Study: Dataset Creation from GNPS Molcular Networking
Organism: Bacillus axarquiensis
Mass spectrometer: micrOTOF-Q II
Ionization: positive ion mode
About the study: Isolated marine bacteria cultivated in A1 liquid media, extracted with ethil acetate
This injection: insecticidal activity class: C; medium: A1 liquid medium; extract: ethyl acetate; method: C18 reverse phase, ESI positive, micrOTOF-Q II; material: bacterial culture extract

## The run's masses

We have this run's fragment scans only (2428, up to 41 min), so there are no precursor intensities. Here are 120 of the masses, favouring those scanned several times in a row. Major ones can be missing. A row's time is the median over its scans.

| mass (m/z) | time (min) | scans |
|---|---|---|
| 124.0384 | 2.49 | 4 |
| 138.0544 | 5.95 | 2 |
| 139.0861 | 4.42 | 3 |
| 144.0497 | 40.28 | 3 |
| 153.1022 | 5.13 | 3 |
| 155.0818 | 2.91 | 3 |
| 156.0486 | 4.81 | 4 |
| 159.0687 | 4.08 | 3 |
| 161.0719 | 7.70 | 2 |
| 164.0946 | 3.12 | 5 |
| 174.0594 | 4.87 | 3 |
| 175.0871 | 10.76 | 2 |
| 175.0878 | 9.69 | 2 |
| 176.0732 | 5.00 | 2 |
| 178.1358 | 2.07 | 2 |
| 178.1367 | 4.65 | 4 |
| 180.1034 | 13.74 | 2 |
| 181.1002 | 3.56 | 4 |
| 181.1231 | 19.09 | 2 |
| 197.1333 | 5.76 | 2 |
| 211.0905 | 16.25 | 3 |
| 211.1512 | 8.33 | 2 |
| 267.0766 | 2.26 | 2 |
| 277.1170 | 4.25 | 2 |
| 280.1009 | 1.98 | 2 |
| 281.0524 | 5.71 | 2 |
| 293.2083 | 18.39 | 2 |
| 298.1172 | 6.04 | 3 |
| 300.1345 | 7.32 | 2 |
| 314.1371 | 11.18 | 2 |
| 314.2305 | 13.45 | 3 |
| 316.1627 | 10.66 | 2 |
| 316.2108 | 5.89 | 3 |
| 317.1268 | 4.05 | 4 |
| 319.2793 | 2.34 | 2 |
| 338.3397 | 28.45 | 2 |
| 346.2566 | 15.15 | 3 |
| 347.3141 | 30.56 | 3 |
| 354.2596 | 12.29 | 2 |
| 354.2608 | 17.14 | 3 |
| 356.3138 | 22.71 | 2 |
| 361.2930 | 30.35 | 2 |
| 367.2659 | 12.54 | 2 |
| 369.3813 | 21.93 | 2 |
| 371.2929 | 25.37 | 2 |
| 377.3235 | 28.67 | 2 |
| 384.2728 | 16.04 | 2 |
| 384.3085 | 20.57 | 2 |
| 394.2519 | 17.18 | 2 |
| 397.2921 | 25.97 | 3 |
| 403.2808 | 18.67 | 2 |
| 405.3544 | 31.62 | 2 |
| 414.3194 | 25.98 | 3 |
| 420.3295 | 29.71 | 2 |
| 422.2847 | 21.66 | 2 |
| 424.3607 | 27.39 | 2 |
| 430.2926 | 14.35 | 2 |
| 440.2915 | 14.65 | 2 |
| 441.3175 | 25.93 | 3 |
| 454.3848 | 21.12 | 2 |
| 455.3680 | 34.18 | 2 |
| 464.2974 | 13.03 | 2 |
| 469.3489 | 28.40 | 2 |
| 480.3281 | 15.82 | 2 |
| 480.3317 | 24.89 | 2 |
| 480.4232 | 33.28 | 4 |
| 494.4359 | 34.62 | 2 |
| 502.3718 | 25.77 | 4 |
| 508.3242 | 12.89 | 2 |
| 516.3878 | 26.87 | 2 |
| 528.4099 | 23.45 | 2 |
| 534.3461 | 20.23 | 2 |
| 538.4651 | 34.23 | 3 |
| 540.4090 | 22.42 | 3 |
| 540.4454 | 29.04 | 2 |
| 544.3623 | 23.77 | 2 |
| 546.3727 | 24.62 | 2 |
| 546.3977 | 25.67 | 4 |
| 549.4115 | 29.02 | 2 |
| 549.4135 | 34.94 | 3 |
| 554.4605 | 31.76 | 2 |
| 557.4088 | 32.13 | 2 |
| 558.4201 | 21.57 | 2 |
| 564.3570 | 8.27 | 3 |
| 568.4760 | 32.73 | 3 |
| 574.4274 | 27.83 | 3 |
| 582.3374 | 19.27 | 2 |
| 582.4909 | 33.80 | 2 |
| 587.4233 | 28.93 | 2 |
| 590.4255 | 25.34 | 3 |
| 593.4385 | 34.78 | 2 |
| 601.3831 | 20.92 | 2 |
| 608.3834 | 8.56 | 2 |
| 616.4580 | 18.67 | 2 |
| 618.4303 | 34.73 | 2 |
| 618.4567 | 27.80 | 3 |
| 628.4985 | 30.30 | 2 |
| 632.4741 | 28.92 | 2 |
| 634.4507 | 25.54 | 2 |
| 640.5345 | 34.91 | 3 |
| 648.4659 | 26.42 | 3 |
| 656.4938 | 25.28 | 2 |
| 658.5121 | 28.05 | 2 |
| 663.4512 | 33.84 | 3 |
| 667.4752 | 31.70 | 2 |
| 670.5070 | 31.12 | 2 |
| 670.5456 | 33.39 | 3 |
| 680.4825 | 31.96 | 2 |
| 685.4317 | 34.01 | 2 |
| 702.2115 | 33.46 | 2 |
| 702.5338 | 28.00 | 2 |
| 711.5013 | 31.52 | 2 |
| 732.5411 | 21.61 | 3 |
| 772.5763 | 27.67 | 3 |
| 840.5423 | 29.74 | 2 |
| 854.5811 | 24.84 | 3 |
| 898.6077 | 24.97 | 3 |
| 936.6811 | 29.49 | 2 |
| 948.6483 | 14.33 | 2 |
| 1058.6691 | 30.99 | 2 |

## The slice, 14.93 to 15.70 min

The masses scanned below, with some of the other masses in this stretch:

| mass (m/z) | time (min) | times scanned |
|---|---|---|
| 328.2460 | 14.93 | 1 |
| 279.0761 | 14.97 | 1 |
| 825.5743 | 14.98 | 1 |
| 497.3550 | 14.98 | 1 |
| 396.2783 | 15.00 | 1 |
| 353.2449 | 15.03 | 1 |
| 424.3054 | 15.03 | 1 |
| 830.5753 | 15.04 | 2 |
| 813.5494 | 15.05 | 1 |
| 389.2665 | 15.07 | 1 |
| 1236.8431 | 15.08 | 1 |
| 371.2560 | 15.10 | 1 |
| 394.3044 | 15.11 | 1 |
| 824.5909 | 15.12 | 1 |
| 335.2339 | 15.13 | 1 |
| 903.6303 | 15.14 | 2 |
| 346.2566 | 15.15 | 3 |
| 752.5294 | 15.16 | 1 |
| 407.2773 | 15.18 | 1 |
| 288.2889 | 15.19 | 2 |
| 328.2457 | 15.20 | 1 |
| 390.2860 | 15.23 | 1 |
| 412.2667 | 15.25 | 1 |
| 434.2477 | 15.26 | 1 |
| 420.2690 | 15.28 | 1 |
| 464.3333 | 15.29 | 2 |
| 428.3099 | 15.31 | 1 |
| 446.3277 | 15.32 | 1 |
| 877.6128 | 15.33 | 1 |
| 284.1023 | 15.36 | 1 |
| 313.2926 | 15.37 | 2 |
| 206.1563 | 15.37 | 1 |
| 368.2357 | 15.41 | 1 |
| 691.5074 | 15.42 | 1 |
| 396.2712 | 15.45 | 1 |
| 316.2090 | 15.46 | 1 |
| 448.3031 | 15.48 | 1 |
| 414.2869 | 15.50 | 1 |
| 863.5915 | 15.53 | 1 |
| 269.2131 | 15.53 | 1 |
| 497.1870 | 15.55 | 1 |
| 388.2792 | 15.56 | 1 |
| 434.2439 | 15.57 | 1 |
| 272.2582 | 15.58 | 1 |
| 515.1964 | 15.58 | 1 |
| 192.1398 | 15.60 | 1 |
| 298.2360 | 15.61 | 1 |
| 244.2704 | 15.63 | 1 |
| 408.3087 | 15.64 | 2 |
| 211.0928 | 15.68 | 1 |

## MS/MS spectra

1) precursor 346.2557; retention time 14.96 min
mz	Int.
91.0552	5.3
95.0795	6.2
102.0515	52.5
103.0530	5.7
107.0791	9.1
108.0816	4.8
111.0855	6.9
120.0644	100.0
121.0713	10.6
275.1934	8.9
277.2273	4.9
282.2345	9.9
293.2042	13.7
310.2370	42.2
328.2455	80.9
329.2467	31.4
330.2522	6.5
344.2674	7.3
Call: C18H36NO5+; most likely C18H35NO5 as [M+H]+. No structure assigned.
Peak assignments: 91.0552 C7H7+ | 108.0816 C7H10N+ | 120.0644 C4H10NO3+ | 310.2370 C18H32NO3+ loss of 2 H2O | 328.2455 C18H34NO4+ loss of H2O

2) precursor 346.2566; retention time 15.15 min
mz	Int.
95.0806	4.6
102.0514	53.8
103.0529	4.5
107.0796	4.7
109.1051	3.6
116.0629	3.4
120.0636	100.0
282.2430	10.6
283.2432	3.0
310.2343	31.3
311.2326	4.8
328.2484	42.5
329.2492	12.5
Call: C18H36NO5+; most likely C18H35NO5 as [M+H]+. No structure assigned. Class: Carboxylic acids and derivatives.
Peak assignments: 120.0636 C4H10NO3+ | 282.2430 C17H32NO2+ loss of CH2O2 + H2O | 310.2343 C18H32NO3+ loss of 2 H2O | 328.2484 C18H34NO4+ loss of H2O

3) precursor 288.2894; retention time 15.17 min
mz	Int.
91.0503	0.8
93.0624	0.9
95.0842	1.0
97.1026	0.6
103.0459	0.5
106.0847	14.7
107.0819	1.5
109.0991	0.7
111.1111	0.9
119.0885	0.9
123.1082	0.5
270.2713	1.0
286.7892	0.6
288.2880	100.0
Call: Ion formula probably C17H38NO2+.
Peak assignments: 95.0842 C7H11+ | 106.0847 C4H12NO2+ | 109.0991 C8H13+ | 288.2880 C17H38NO2+ (precursor)

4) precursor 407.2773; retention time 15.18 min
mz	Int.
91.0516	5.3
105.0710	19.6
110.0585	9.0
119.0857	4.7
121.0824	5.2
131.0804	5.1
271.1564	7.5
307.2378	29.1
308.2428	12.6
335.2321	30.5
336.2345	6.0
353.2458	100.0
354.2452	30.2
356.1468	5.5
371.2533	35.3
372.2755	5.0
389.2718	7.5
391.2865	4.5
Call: [M+H]+ of C24H38O5; best candidate, uncertain: 3-alpha-7-beta-12-keto, CC(CCC(=O)O)C1CCC2C3C(O)CC4CC(O)CCC4(C)C3CC(=O)C12C. Class: Steroids and steroid derivatives.
Possible structures for C24H38O5 [M+H]+ (probability): 3-alpha-7-beta-12-keto, CC(CCC(=O)O)C1CCC2C3C(O)CC4CC(O)CCC4(C)C3CC(=O)C12C (0.50) | 3alpha,12beta-Dihydroxy-11-oxo-5beta-cholan-24-oic Acid, CC(CCC(=O)O)C1CCC2C3CCC4CC(O)CCC4(C)C3C(=O)C(O)C12C (0.04) | 3alpha,9alpha-Dihydroxy-11-oxo-5beta-cholan-24-oic Acid, CC(CCC(=O)O)C1CCC2C3CCC4CC(O)CCC4(C)C3(O)C(=O)CC12C (0.03) | CC(CCC(=O)O)C1CCC2C3C(O)C(=O)C4CC(O)CCC4(C)C3CCC12C (0.03) | other (0.40)
Peak assignments: 105.0710 C8H9+ | 119.0857 C9H11+ | 307.2378 C23H31+ | 335.2321 C24H31O+ | 353.2458 C24H33O2+ loss of 3 H2O | 371.2533 C24H35O3+ loss of 2 H2O

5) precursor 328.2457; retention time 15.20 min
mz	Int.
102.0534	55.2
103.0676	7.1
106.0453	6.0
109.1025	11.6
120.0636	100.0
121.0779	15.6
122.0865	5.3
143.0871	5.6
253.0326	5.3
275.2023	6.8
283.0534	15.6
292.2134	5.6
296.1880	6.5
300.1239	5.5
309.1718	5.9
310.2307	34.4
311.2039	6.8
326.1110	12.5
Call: This mass peaks at the same time as that of scan 1, and together they fit one molecule, C18H35NO5, as [M+H]+ there and [M+H-H2O]+ here. That would make the ion C18H34NO4+.
Peak assignments: 102.0534 C4H8NO2+ | 120.0636 C4H10NO3+ | 275.2023 C18H27O2+ loss of 2 H2O + NH3

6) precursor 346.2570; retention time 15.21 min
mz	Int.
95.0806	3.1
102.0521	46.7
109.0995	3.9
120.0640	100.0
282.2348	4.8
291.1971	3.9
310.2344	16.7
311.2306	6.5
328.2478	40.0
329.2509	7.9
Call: C18H36NO5+; most likely C18H35NO5 as [M+H]+. No structure assigned. Class: Carboxylic acids and derivatives.
Peak assignments: 120.0640 C4H10NO3+ | 310.2344 C18H32NO3+ loss of 2 H2O | 328.2478 C18H34NO4+ loss of H2O

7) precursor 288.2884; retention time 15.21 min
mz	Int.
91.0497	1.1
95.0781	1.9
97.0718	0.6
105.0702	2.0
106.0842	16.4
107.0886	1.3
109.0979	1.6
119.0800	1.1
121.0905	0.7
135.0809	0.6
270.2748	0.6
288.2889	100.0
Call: Ion formula C17H38NO2+; adduct and structure open.
Peak assignments: 106.0842 C4H12NO2+ | 288.2889 C17H38NO2+ (precursor)

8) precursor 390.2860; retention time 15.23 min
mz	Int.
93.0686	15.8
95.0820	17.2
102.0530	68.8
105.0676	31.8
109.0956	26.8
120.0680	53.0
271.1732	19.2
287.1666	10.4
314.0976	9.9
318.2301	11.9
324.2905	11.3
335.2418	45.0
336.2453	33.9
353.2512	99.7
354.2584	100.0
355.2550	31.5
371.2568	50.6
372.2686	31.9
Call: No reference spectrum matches. Formula candidates: C20H40NO6+, score 0.12. Low-mass fragments fit 102.0530 C4H8NO2+.

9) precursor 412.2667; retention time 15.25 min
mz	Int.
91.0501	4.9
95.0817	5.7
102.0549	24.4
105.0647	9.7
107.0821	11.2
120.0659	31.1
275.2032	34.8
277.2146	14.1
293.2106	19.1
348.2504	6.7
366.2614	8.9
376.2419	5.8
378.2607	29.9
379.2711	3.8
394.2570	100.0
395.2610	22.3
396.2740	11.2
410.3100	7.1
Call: Ion formula C22H38NO6+; adduct and structure open.
Peak assignments: 102.0549 C4H8NO2+ | 120.0659 C4H10NO3+ | 277.2146 C18H29O2+ | 293.2106 C18H29O3+ | 348.2504 C21H34NO3+ loss of CH2O2 + H2O | 366.2614 C21H36NO4+ loss of CH2O2 | 394.2570 C22H36NO5+ loss of H2O

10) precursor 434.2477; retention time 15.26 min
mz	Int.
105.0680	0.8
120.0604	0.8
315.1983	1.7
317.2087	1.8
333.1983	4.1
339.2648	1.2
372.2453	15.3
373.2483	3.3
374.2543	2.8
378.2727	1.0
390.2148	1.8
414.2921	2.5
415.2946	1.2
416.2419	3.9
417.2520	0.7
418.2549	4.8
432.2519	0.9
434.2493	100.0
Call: Ion formula C22H37NNaO6+; adduct and structure open. Another ion of the same compound would help confirm this.

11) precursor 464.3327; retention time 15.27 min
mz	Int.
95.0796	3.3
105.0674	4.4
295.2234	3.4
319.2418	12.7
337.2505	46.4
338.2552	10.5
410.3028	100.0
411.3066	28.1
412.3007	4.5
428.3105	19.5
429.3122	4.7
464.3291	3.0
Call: C27H46NO5+; most likely C27H45NO5 as [M+H]+. No structure assigned. Class: Steroids and steroid derivatives.
Possible structures for C27H45NO5 [M+H]+ (probability): CC(=O)CNC(=O)CCC(C)C1CCC2C3C(O)CC4CC(O)CCC4(C)C3CC(O)C12C (0.18) | other (0.82)
Peak assignments: 319.2418 C24H31+ | 337.2505 C24H33O+ | 410.3028 C27H40NO2+ loss of 3 H2O | 412.3007 C23H42NO5+ loss of C4H4 | 428.3105 C27H42NO3+ loss of 2 H2O

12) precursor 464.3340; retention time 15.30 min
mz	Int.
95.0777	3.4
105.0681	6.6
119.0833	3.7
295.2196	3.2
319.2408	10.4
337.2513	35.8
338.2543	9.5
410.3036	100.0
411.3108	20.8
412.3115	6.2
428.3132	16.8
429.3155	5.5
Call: C27H46NO5+; most likely C27H45NO5 as [M+H]+. No structure assigned. Class: Steroids and steroid derivatives.
Possible structures for C27H45NO5 [M+H]+ (probability): CC(=O)CNC(=O)CCC(C)C1CCC2C3C(O)CC4CC(O)CCC4(C)C3CC(O)C12C (0.18) | other (0.82)
Peak assignments: 105.0681 C8H9+ | 319.2408 C24H31+ | 337.2513 C24H33O+ | 410.3036 C27H40NO2+ loss of 3 H2O | 411.3108 C24H43O5+ loss of C3H3N | 428.3132 C27H42NO3+ loss of 2 H2O

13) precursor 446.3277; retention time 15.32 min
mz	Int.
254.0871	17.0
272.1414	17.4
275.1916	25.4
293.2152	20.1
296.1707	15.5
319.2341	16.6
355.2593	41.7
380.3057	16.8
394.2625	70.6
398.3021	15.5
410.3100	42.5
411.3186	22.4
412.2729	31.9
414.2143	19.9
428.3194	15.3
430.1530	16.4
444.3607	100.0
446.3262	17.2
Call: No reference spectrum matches. No confident formula. Precursor loses H2O to 428.3194, 2 H2O to 410.3100.

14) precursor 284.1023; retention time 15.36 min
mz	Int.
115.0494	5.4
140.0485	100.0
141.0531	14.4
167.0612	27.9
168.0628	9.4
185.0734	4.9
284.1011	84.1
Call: [M+H]+ of C15H13N3O3; best candidate, uncertain: 2-(9H-pyrido[3,4-b]indole-3-carbonylamino)propanoic acid, CC(NC(=O)c1cc2c(cn1)[nH]c1ccccc12)C(=O)O. A better scan would help confirm this.
Possible structures for C15H13N3O3 [M+H]+ (probability): 2-(9H-pyrido[3,4-b]indole-3-carbonylamino)propanoic acid, CC(NC(=O)c1cc2c(cn1)[nH]c1ccccc12)C(=O)O (0.57) | CC(NC(=O)c1nccc2c1[nH]c1ccccc12)C(=O)O (in silico) (0.04) | other (0.39)
Peak assignments: 115.0494 C4H7N2O2+ | 140.0485 C10H6N+ | 167.0612 C11H7N2+ | 284.1011 C15H14N3O3+ (precursor)

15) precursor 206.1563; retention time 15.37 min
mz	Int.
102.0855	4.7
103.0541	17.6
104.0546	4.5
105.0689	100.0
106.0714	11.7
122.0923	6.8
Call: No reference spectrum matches. Formula candidates: C10H24NOS+, score 0.21.

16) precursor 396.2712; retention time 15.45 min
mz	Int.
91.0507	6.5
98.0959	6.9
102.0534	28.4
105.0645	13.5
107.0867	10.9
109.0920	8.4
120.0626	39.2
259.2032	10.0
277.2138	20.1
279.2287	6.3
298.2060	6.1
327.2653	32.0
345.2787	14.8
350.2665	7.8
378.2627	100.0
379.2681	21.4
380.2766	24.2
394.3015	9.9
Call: C22H38NO5+; most likely C22H37NO5 as [M+H]+. No structure assigned.
Peak assignments: 98.0959 C6H12N+ | 102.0534 C4H8NO2+ | 107.0867 C8H11+ | 259.2032 C18H27O+ | 277.2138 C18H29O2+ | 279.2287 C18H31O2+ | 350.2665 C21H36NO3+ loss of CH2O2 | 378.2627 C22H36NO4+ loss of H2O

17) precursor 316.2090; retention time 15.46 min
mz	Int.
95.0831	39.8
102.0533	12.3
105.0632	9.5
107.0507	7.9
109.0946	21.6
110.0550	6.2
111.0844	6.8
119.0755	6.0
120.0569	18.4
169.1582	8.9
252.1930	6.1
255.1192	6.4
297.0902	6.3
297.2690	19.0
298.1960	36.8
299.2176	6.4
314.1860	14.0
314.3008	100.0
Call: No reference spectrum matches. No confident formula. Low-mass fragments fit 102.0533 C4H8NO2+.

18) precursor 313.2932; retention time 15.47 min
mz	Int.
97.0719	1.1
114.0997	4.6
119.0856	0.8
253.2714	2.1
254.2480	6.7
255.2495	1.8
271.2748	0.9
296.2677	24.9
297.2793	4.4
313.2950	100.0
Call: C17H37N4O+; most likely C17H36N4O as [M+H]+. No structure assigned.
Possible structures for C17H36N4O [M+H]+ (probability): 1-(4-aminobutyl)guanidine dodecanoic acid, CCCCCCCCCCCC(=O)NCCCCN=C(N)N (0.18) | other (0.82)
Peak assignments: 254.2480 C16H32NO+ loss of CH5N3 | 296.2677 C17H34N3O+ loss of NH3 | 313.2950 C17H37N4O+ (precursor)

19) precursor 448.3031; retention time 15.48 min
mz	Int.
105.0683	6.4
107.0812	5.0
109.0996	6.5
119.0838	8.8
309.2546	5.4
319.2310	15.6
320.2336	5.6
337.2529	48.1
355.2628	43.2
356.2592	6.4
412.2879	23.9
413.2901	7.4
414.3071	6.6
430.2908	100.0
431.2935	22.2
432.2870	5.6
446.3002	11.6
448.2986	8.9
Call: Ion formula C26H42NO5+; adduct and structure open. Class: Steroids and steroid derivatives.
Peak assignments: 105.0683 C8H9+ | 109.0996 C8H13+ | 119.0838 C9H11+ | 309.2546 C23H33+ | 337.2529 C24H33O+ | 355.2628 C24H35O2+ loss of C2H7NO3 | 356.2592 C23H34NO2+ loss of C3H8O3 | 430.2908 C26H40NO4+ loss of H2O | 448.2986 C26H42NO5+ (precursor)

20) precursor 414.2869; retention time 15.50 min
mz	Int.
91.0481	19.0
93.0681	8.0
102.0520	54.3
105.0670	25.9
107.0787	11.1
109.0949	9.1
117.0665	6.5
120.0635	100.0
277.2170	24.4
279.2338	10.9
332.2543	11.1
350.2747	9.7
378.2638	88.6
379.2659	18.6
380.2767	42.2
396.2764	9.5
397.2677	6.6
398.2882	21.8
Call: C22H40NO6+; most likely C22H39NO6 as [M+H]+. No structure assigned.
Peak assignments: 93.0681 C7H9+ | 120.0635 C4H10NO3+ | 277.2170 C18H29O2+ | 378.2638 C22H36NO4+ loss of 2 H2O | 396.2764 C22H38NO5+ loss of H2O

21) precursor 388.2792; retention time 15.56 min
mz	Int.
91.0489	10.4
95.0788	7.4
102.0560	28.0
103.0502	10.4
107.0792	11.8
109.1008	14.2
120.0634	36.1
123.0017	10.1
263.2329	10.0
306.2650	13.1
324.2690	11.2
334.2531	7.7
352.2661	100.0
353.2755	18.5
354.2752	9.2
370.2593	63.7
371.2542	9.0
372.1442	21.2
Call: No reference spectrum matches. No confident formula. Low-mass fragments fit 120.0634 C4H10NO3+, 107.0792 C3H11N2O2+, 102.0560 C4H8NO2+.

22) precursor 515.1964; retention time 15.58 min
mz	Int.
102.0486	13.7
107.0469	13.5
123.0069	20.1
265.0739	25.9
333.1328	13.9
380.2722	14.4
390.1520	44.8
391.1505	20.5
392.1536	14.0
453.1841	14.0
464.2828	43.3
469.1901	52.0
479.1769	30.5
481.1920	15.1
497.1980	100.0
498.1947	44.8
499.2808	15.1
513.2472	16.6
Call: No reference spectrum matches. No confident formula. Precursor loses 2 H2O to 479.1769, CH2O2 to 469.1901.

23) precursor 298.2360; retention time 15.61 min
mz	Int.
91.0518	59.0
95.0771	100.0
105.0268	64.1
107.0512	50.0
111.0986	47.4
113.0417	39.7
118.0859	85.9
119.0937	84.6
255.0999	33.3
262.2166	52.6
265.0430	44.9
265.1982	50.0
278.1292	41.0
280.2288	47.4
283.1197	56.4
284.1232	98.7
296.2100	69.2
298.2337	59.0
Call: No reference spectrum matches. No confident formula. Precursor loses 2 H2O to 262.2166. Low-mass fragments fit 118.0859 C5H12NO2+.

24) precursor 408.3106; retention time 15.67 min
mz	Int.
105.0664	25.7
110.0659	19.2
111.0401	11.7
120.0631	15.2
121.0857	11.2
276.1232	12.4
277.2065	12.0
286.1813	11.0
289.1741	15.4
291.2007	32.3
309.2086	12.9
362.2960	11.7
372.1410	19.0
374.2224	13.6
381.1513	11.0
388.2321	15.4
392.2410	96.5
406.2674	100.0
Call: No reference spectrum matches. No confident formula. Low-mass fragments fit 120.0631 C4H10NO3+.

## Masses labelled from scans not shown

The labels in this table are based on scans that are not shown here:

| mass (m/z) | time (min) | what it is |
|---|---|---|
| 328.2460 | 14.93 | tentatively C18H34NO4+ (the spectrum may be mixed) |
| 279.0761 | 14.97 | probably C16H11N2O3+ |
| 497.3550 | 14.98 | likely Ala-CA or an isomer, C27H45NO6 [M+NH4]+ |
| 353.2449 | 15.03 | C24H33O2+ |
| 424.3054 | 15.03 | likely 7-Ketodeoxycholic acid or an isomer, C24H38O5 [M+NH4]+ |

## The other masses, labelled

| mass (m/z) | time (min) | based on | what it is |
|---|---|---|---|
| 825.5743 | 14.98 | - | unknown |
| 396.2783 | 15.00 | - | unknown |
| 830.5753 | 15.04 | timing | probably [2M+NH4]+ of the molecule that gives 424.3054 (likely 7-Ketodeoxycholic acid or an isomer) |
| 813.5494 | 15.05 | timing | probably [2M+H]+ of the molecule that gives 424.3054 (likely 7-Ketodeoxycholic acid or an isomer) |
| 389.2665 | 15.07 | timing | probably [M+H-H2O]+ of the molecule that gives 424.3054 (likely 7-Ketodeoxycholic acid or an isomer) |
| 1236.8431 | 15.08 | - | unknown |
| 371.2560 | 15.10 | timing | probably [M+H-2H2O]+ of the molecule that gives 424.3054 (likely 7-Ketodeoxycholic acid or an isomer) |
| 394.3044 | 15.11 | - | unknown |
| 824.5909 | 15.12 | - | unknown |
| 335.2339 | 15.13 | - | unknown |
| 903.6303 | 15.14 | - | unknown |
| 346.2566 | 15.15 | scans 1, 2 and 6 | probably C18H35NO5 [M+H]+ |
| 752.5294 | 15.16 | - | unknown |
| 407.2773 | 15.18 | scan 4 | tentatively 3-alpha-7-beta-12-keto, C24H38O5 [M+H]+ |
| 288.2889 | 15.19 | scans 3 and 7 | tentatively C17H38NO2+ |
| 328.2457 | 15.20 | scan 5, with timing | probably [M+H-H2O]+ of the molecule that gives 346.2566 (C18H35NO5) |
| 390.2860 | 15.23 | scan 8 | unknown |
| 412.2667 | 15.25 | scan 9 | C22H38NO6+ |
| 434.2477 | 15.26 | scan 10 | probably C22H37NNaO6+ |
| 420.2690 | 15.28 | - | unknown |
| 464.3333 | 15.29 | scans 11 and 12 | probably C27H45NO5 [M+H]+ |
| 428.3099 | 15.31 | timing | probably [M+H-2H2O]+ of the molecule that gives 464.3333 (C27H45NO5) |
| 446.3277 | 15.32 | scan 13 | unknown |
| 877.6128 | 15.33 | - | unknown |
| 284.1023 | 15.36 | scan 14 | tentatively 2-(9H-pyrido[3,4-b]indole-3-carbonylamino)propanoic acid, C15H13N3O3 [M+H]+ |
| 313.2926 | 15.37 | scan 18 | probably C17H36N4O [M+H]+ |
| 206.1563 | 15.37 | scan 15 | unknown |
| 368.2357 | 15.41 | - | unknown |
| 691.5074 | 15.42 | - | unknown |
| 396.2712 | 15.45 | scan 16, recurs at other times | probably C22H37NO5 [M+H]+ (perhaps background, or a peak's tail) |
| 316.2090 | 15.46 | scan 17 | unknown |
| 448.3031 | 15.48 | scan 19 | C26H42NO5+ |
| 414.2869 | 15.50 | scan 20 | probably C22H39NO6 [M+H]+ |
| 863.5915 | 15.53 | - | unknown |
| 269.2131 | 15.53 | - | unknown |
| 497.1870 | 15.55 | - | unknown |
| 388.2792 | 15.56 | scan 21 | unknown |
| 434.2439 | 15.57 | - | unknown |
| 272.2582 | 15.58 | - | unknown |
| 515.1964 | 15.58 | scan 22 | unknown |
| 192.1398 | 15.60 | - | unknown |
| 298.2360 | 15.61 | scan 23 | unknown |
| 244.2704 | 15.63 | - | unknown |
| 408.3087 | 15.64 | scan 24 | unknown |
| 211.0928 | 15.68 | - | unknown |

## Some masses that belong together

- At 15.03 min, 5 masses probably come from one molecule, likely 7-Ketodeoxycholic acid or an isomer (C24H38O5): 424.3054 [M+NH4]+, 389.2665 [M+H-H2O]+, 371.2560 [M+H-2H2O]+, 813.5494 [2M+H]+ and 830.5753 [2M+NH4]+.
- At 15.15 min, 2 masses probably come from one molecule, C18H35NO5: 346.2566 [M+H]+ and 328.2457 [M+H-H2O]+.
- At 15.29 min, 2 masses probably come from one molecule, C27H45NO5: 464.3333 [M+H]+ and 428.3099 [M+H-2H2O]+.